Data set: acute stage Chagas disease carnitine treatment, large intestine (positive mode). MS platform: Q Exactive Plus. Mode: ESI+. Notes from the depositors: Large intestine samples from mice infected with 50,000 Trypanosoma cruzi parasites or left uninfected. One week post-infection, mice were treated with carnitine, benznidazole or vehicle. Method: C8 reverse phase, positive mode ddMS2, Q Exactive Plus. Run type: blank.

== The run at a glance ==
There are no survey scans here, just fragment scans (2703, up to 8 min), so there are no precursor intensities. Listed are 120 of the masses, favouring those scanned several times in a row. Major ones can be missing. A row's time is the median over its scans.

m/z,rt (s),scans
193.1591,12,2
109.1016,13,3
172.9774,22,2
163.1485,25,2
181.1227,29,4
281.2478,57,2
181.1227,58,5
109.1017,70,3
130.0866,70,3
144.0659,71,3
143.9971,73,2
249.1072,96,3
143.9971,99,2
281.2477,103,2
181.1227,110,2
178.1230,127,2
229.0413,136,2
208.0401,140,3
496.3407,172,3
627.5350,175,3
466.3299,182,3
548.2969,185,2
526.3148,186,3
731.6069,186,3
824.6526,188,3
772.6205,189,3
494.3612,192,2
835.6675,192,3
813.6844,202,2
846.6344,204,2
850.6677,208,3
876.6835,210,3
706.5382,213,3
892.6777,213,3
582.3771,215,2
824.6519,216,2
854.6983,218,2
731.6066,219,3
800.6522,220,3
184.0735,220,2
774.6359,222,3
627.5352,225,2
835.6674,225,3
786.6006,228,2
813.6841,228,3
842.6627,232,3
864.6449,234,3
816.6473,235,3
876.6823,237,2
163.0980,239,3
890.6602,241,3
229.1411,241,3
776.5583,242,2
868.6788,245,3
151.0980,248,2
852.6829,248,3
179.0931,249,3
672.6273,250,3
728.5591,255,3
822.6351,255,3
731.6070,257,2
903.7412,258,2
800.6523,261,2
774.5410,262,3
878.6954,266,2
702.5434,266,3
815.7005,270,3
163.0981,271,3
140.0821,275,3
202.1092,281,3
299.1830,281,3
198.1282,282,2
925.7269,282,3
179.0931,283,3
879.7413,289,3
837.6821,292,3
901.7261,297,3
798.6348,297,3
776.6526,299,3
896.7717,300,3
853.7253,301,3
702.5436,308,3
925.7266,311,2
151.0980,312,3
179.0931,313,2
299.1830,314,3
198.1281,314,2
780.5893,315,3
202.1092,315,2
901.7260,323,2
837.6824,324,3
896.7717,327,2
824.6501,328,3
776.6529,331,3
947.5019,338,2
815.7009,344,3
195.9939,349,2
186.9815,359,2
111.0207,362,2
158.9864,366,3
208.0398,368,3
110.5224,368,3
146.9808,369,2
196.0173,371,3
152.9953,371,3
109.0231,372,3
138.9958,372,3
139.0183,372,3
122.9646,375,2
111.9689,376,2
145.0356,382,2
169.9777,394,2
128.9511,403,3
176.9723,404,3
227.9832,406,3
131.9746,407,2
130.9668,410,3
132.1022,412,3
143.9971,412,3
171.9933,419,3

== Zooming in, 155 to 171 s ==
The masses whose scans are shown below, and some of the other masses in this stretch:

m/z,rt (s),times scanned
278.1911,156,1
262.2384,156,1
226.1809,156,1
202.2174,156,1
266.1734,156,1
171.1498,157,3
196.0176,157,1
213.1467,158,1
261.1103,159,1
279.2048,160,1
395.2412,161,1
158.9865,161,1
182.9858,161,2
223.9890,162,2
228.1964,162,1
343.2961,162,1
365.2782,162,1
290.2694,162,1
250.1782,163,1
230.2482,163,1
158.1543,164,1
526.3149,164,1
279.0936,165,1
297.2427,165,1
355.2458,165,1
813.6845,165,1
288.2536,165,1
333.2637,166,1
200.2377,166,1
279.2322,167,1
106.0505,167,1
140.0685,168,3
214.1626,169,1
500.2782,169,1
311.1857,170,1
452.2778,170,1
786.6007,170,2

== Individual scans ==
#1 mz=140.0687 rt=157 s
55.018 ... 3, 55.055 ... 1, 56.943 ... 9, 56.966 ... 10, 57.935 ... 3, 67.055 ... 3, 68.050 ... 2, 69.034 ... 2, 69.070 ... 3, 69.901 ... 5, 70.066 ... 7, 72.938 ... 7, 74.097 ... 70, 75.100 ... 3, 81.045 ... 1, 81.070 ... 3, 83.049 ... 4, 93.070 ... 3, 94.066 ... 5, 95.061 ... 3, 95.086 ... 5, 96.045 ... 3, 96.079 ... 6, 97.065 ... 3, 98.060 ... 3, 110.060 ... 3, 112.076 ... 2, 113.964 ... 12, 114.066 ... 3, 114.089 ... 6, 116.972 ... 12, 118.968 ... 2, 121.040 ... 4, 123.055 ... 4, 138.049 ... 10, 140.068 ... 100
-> Best ion formula, uncertain: C5H11NNaO2+. The call may need more than this one scan. Some main peaks are unassigned, so the spectrum may be mixed.

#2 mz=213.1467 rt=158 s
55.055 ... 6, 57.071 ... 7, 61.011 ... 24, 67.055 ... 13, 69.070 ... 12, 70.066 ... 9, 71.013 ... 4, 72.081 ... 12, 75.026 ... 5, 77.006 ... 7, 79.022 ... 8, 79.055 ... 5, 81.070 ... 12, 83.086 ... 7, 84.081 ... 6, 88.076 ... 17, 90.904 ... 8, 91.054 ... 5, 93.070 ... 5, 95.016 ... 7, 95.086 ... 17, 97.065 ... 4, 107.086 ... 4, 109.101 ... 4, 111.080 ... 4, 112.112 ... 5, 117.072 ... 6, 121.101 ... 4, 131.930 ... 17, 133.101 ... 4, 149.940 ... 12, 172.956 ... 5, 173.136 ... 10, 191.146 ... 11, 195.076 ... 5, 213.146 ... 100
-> Fragments with one fitting formula: 111.080 C7H11O+, 109.101 C8H13+, 107.086 C8H11+, 97.065 C6H9O+, 93.070 C7H9+.

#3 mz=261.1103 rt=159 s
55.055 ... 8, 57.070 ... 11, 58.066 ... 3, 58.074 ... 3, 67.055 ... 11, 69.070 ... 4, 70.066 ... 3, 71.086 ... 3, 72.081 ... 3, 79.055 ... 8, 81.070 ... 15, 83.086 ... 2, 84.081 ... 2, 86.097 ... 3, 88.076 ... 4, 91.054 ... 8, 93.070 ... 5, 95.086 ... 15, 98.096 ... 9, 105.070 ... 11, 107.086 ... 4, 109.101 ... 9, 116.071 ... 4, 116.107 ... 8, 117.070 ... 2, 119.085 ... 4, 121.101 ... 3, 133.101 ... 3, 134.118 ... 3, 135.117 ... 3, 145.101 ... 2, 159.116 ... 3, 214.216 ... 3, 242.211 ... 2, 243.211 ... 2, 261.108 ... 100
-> Fragments with one fitting formula: 145.101 C11H13+, 135.117 C10H15+, 134.118 C6H16NO2+, 133.101 C10H13+, 119.085 C9H11+, 117.070 C9H9+, 116.107 C6H14NO+, 116.071 C5H10NO2+, 109.101 C8H13+, 107.086 C8H11+, 105.070 C8H9+, 98.096 C6H12N+, 95.086 C7H11+, 93.070 C7H9+, 91.054 C7H7+, 88.076 C4H10NO+, 86.097 C5H12N+, 84.081 C5H10N+, 83.086 C6H11+, 81.070 C6H9+, 79.055 C6H7+, 72.081 C4H10N+, 71.086 C5H11+, 70.066 C4H8N+, 69.070 C5H9+, 67.055 C5H7+, 58.066 C3H8N+, 57.070 C4H9+, 55.055 C4H7+. Commonly read as 91.054 (benzyl or tropylium), 86.097 (leucine or isoleucine immonium), 84.081 (lysine or pipecolate immonium), though other structures fit.

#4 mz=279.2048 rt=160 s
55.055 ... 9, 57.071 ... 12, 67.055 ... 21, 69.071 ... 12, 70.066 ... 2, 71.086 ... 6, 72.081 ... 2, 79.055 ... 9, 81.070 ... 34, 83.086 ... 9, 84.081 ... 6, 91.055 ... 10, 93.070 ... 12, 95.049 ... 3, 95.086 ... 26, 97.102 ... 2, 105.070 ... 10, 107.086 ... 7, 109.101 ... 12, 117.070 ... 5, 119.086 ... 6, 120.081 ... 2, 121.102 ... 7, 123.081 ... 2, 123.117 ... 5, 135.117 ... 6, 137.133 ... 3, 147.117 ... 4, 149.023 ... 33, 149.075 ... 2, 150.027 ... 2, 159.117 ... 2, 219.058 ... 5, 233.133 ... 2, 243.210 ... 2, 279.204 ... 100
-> Fragments with one fitting formula: 147.117 C11H15+, 137.133 C10H17+, 123.117 C9H15+, 109.101 C8H13+, 97.102 C7H13+, 95.086 C7H11+, 84.081 C5H10N+, 83.086 C6H11+, 81.070 C6H9+, 79.055 C6H7+, 72.081 C4H10N+, 71.086 C5H11+, 70.066 C4H8N+, 69.071 C5H9+, 67.055 C5H7+. Commonly read as 84.081 (lysine or pipecolate immonium), though other structures fit.

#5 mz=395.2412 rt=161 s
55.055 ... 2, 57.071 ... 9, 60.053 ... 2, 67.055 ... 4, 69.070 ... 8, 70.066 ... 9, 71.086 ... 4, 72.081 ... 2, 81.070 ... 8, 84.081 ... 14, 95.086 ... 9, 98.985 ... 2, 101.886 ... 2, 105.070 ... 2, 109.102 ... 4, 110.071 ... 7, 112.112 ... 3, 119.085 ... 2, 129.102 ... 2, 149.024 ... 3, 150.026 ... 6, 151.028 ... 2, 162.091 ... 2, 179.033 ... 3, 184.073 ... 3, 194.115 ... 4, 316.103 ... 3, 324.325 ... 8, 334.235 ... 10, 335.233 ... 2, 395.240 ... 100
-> Fragments with one fitting formula: 129.102 C6H13N2O+, 119.085 C9H11+, 112.112 C7H14N+, 110.071 C5H8N3+, 109.102 C8H13+, 105.070 C8H9+, 95.086 C7H11+, 84.081 C5H10N+, 81.070 C6H9+, 72.081 C4H10N+, 71.086 C5H11+, 70.066 C4H8N+, 69.070 C5H9+, 67.055 C5H7+, 57.071 C4H9+. Commonly read as 110.071 (histidine immonium), 84.081 (lysine or pipecolate immonium), 70.066 (proline immonium), though other structures fit.

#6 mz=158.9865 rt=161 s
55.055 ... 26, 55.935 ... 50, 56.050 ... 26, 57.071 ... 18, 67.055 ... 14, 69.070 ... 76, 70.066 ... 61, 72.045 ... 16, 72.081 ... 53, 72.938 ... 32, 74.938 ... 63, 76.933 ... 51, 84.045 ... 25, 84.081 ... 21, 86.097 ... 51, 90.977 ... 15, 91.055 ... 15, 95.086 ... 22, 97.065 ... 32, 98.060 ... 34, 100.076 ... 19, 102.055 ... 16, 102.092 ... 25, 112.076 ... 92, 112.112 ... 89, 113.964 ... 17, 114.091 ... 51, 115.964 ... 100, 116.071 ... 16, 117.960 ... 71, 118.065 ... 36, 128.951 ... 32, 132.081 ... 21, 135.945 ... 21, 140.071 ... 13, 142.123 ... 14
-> Reads as inorganic or metal-containing ion. This scan alone may not settle the call.

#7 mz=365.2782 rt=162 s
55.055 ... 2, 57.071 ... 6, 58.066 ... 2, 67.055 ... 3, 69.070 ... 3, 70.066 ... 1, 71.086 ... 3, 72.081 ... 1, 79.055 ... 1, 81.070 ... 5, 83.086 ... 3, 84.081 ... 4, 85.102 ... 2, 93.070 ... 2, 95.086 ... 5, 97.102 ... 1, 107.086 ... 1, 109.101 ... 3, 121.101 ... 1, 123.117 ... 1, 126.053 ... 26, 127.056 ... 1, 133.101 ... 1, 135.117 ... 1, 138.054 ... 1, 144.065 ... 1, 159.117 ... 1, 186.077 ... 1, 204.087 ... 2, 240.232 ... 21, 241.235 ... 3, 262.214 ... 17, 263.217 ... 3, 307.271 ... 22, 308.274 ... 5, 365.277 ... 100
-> [M+Na]+ of C19H38N2O3: Lauramidopropyl betaine, CCCCCCCCCCCC(=O)NCCC[N+](C)(C)CC(=O)[O-], or an isomer much like it.
Peaks: 55.055: C4H7+ | 57.071: C4H9+ | 58.066: C3H8N+ | 67.055: C5H7+ | 69.070: C5H9+ | 70.066: C4H8N+ | 71.086: C5H11+ | 81.070: C6H9+ | 83.086: C6H11+ | 84.081: C5H10N+ | 85.102: C6H13+ | 93.070: C7H9+ | 95.086: C7H11+ | 109.101: C8H13+ | 126.053: C4H9NNaO2+ | 240.232: C15H30NO+ | 365.277: precursor

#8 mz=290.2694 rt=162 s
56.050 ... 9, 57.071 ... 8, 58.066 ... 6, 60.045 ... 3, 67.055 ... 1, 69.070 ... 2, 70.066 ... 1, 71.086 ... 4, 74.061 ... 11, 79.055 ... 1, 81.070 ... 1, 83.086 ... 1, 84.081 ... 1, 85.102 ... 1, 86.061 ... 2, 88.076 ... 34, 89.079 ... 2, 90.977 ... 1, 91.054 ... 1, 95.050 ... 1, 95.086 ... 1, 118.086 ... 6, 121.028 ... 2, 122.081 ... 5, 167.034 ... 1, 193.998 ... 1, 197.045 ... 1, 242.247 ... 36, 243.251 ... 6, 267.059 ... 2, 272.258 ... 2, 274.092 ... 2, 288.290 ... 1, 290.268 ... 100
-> Ion C16H36NO3+, likely [M+H]+ of C16H35NO3; structure open.
Ranked candidates for C16H35NO3 [M+H]+: N,N-bis(2-hydroxyethyl)dodecan-1-amine oxide, CCCCCCCCCCCC[N+]([O-])(CCO)CCO 49% | other 51%
Peaks: 56.050: C3H6N+ | 57.071: C4H9+ | 58.066: C3H8N+ | 60.045: C2H6NO+ | 69.070: C5H9+ | 71.086: C5H11+ | 74.061: C3H8NO+ | 86.061: C4H8NO+ | 88.076: C4H10NO+ | 118.086: C5H12NO2+ | 122.081: C4H12NO3+ | 242.247: C15H32NO+ (loss of CH4O2) | 272.258: C16H34NO2+ (loss of H2O) | 290.268: precursor

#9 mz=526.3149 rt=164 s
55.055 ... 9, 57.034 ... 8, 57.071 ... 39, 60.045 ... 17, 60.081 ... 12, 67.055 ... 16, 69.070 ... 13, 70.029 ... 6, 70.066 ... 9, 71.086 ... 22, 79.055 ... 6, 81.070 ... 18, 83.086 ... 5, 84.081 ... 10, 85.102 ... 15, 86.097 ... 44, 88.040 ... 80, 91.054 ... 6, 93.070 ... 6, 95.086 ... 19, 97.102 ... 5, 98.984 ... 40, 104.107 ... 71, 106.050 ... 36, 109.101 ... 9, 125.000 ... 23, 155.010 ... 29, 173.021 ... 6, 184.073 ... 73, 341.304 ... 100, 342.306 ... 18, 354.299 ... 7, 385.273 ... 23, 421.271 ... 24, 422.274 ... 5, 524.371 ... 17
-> Best ion formula, uncertain: C24H49NO9P+.
Peaks: 55.055: C4H7+ | 57.034: C3H5O+ | 57.071: C4H9+ | 60.045: C2H6NO+ | 60.081: C3H10N+ | 67.055: C5H7+ | 69.070: C5H9+ | 70.029: C3H4NO+ | 70.066: C4H8N+ | 71.086: C5H11+ | 79.055: C6H7+ | 81.070: C6H9+ | 83.086: C6H11+ | 84.081: C5H10N+ | 85.102: C6H13+ | 86.097: C5H12N+ | 88.040: C3H6NO2+ | 91.054: C7H7+ | 93.070: C7H9+ | 95.086: C7H11+ | 97.102: C7H13+ | 98.984: H4O4P+ | 104.107: C5H14NO+ | 106.050: C3H8NO3+ | 109.101: C8H13+ | 125.000: C2H6O4P+ | 155.010: C3H8O5P+ | 173.021: C3H10O6P+ | 184.073: C5H15NO4P+ | 385.273: C18H42O6P+

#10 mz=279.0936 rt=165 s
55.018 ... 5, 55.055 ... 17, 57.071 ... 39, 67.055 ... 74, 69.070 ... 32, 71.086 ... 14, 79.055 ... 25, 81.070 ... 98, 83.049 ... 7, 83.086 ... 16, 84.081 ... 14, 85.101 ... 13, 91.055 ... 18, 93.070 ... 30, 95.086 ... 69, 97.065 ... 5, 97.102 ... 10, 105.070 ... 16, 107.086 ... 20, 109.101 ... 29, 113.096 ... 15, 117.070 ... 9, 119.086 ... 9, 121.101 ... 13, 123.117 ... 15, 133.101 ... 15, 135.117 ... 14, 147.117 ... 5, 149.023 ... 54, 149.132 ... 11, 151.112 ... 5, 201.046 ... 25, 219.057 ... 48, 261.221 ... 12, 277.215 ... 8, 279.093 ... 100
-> Neutral losses: C6H6 to 201.046. Fragments with one fitting formula: 113.096 C7H13O+, 97.102 C7H13+, 95.086 C7H11+, 93.070 C7H9+, 91.055 C7H7+, 85.101 C6H13+, 84.081 C5H10N+, 83.049 C5H7O+, 81.070 C6H9+, 79.055 C6H7+, 71.086 C5H11+, 69.070 C5H9+, 67.055 C5H7+, 57.071 C4H9+. Commonly read as 91.055 (benzyl or tropylium), though other structures fit. Ranked ion formulas (unconfirmed): C8H15N4O7+, score 0.27.

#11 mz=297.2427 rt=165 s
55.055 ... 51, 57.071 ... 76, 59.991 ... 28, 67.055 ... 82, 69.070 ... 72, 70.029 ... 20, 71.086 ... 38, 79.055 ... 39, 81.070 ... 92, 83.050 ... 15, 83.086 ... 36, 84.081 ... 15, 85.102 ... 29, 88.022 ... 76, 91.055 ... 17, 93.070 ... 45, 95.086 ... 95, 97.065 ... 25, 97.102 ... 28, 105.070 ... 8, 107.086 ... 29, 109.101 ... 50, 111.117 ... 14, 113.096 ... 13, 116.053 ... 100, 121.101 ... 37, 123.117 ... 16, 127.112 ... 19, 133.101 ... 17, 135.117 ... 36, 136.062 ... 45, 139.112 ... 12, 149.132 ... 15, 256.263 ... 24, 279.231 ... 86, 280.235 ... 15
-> Fragments with one fitting formula: 139.112 C9H15O+, 135.117 C10H15+, 127.112 C8H15O+, 123.117 C9H15+, 113.096 C7H13O+, 111.117 C8H15+, 109.101 C8H13+, 107.086 C8H11+, 97.102 C7H13+, 97.065 C6H9O+, 95.086 C7H11+, 93.070 C7H9+, 91.055 C7H7+, 85.102 C6H13+, 84.081 C5H10N+, 83.086 C6H11+, 83.050 C5H7O+, 81.070 C6H9+, 79.055 C6H7+, 71.086 C5H11+, 70.029 C3H4NO+, 69.070 C5H9+, 67.055 C5H7+, 55.055 C4H7+. Commonly read as 91.055 (benzyl or tropylium), though other structures fit.

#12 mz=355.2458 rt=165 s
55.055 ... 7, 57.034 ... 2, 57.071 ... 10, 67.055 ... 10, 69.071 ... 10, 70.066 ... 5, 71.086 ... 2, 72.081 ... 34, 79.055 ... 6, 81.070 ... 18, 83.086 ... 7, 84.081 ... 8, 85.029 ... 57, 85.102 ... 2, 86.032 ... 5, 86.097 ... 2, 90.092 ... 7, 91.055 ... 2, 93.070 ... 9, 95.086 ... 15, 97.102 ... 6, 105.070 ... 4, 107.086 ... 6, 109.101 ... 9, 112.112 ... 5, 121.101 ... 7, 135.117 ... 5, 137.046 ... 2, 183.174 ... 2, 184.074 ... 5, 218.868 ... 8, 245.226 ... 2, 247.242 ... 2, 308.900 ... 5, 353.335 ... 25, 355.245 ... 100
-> Fragments with one fitting formula: 135.117 C10H15+, 112.112 C7H14N+, 109.101 C8H13+, 107.086 C8H11+, 105.070 C8H9+, 97.102 C7H13+, 95.086 C7H11+, 93.070 C7H9+, 90.092 C4H12NO+, 85.029 C4H5O2+, 84.081 C5H10N+, 83.086 C6H11+, 81.070 C6H9+, 79.055 C6H7+, 72.081 C4H10N+, 70.066 C4H8N+, 69.071 C5H9+, 57.071 C4H9+, 55.055 C4H7+.

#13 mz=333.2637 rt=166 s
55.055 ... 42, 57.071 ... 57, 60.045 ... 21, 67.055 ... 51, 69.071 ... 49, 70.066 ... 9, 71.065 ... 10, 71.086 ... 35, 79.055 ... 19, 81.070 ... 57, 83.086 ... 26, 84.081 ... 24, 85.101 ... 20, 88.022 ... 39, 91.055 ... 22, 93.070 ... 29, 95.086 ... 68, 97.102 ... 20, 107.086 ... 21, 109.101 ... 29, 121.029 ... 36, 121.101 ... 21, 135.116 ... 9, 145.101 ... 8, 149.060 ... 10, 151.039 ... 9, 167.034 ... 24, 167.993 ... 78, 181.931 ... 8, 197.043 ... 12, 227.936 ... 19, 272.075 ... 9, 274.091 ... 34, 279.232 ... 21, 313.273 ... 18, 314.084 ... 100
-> Neutral losses: 3 H2O to 279.232. Fragments with one fitting formula: 109.101 C8H13+, 107.086 C8H11+, 97.102 C7H13+, 95.086 C7H11+, 93.070 C7H9+, 91.055 C7H7+, 85.101 C6H13+, 84.081 C5H10N+, 83.086 C6H11+, 81.070 C6H9+, 79.055 C6H7+, 70.066 C4H8N+, 69.071 C5H9+, 67.055 C5H7+, 57.071 C4H9+. Commonly read as 91.055 (benzyl or tropylium), 84.081 (lysine or pipecolate immonium), though other structures fit.

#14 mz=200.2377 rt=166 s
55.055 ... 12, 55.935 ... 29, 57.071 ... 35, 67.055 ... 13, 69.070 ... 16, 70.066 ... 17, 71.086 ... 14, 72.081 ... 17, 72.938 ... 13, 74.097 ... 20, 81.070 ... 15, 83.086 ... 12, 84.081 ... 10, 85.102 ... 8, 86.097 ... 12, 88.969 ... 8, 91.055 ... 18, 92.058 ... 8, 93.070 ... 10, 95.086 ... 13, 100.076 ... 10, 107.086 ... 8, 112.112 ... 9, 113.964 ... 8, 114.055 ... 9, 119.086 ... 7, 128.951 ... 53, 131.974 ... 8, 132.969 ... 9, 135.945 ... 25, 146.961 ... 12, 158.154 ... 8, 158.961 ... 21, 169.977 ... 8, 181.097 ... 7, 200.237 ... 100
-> Best ion formula, uncertain: C13H30N+.

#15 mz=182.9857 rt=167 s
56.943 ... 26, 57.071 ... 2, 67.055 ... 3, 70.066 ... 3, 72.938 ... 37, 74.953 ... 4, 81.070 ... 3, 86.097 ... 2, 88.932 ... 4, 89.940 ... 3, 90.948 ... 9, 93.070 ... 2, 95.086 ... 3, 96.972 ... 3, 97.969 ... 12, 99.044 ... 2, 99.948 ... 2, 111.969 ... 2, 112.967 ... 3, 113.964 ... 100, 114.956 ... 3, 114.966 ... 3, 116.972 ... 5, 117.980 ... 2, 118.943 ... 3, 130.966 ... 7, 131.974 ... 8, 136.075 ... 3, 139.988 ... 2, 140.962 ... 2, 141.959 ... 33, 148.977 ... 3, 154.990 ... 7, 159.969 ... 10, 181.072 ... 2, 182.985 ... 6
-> Reads as inorganic or metal-containing ion.

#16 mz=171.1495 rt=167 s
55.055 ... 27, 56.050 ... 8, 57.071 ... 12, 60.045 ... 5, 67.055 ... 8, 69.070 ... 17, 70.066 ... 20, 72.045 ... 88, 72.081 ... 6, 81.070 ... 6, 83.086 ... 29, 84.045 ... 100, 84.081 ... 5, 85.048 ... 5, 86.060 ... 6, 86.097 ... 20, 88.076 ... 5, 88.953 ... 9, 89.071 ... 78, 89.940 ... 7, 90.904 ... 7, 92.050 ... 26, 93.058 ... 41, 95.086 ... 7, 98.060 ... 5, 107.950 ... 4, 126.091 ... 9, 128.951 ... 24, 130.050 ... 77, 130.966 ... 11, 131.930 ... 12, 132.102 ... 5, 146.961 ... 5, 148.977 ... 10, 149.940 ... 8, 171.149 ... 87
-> Best ion formula, uncertain: C9H19N2O+.
Peaks: 55.055: C4H7+ | 56.050: C3H6N+ | 57.071: C4H9+ | 60.045: C2H6NO+ | 67.055: C5H7+ | 69.070: C5H9+ | 70.066: C4H8N+ | 72.045: C3H6NO+ (loss of C6H13N) | 72.081: C4H10N+ (loss of C5H9NO) | 81.070: C6H9+ (loss of C3H10N2O) | 83.086: C6H11+ (loss of C3H8N2O) | 84.045: C4H6NO+ (loss of C5H13N) | 84.081: C5H10N+ (loss of C4H9NO) | 86.060: C4H8NO+ (loss of C5H11N) | 86.097: C5H12N+ (loss of C4H7NO) | 88.076: C4H10NO+ (loss of C5H9N) | 89.071: C3H9N2O+ (loss of C6H10) | 92.050: C6H6N+ | 93.058: C6H7N+• | 95.086: C7H11+ (loss of C2H8N2O) | 98.060: C5H8NO+ (loss of C4H11N) | 126.091: C7H12NO+ (loss of C2H7N) | 171.149: precursor

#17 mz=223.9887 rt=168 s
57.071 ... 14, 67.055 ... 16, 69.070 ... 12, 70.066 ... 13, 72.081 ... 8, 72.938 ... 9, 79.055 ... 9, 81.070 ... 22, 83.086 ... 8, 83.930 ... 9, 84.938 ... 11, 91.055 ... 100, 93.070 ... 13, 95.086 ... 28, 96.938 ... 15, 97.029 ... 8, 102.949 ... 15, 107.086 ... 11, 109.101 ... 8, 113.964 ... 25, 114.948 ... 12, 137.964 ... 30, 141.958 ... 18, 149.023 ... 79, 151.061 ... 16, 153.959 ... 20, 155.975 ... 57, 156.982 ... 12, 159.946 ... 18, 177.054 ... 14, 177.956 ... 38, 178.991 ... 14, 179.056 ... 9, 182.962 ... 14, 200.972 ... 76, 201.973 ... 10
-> Reads as inorganic or metal-containing ion. This scan alone may not settle the call.

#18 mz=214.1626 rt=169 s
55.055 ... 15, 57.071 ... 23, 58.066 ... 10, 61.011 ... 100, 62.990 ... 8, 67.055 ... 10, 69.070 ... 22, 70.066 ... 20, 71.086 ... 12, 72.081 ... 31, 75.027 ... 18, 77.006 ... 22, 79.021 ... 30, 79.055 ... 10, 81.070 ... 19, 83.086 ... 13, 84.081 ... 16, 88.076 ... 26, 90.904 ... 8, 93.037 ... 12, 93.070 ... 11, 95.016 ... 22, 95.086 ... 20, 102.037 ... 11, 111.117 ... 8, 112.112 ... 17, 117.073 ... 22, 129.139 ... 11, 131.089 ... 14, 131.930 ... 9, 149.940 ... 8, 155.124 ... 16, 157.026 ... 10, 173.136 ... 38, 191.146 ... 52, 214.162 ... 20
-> Best ion formula, uncertain: C12H24NS+. The call may need more than this one scan.
Peaks: 55.055: C4H7+ | 57.071: C4H9+ | 58.066: C3H8N+ | 61.011: C2H5S+ | 67.055: C5H7+ | 69.070: C5H9+ | 70.066: C4H8N+ | 71.086: C5H11+ | 72.081: C4H10N+ | 75.027: C3H7S+ | 79.055: C6H7+ | 81.070: C6H9+ | 83.086: C6H11+ | 84.081: C5H10N+ | 93.070: C7H9+ | 95.086: C7H11+ | 102.037: C4H8NS+ | 111.117: C8H15+ | 112.112: C7H14N+ | 117.073: C6H13S+ (loss of C6H11N) | 131.089: C7H15S+ (loss of C5H9N) | 173.136: C10H21S+ (loss of C2H3N) | 214.162: precursor

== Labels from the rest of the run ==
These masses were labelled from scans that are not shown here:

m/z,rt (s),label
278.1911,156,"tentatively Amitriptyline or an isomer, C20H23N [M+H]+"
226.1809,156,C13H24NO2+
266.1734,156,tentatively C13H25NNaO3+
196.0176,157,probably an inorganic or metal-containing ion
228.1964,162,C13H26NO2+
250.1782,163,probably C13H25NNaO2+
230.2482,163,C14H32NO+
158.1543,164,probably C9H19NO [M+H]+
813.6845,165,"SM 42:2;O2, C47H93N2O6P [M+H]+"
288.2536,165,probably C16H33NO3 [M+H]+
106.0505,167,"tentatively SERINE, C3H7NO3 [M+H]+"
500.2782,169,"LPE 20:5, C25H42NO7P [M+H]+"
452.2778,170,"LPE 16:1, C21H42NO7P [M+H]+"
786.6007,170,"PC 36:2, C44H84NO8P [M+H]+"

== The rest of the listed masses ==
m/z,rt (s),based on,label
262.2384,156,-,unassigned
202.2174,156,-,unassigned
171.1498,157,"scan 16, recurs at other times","tentatively C9H19N2O+ (perhaps background, or a peak's tail)"
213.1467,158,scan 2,unassigned
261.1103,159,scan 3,unassigned
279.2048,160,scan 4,unassigned
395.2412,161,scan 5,unassigned
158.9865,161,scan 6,probably an inorganic or metal-containing ion
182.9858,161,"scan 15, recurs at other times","probably an inorganic or metal-containing ion (perhaps background, or a peak's tail)"
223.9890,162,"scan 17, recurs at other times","probably an inorganic or metal-containing ion (perhaps background, or a peak's tail)"
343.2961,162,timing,"probably [M+H]+ of the molecule that gives 365.2782 (Lauramidopropyl betaine or an isomer), usually a lab contaminant"
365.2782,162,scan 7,"Lauramidopropyl betaine or an isomer, C19H38N2O3 [M+Na]+, usually a lab contaminant"
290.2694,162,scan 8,probably C16H35NO3 [M+H]+
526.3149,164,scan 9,tentatively C24H49NO9P+
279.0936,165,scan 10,unassigned
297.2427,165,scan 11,unassigned
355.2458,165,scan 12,unassigned
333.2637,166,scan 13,unassigned
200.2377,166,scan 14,tentatively C13H30N+
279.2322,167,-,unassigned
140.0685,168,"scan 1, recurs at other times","tentatively C5H11NNaO2+ (the spectrum may be mixed) (perhaps background, or a peak's tail)"
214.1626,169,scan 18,tentatively C12H24NS+
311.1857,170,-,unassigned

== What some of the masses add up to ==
- At 162 s, 2 masses probably come from one molecule, Lauramidopropyl betaine or an isomer (C19H38N2O3), usually a lab contaminant: 365.2782 [M+Na]+ and 343.2961 [M+H]+.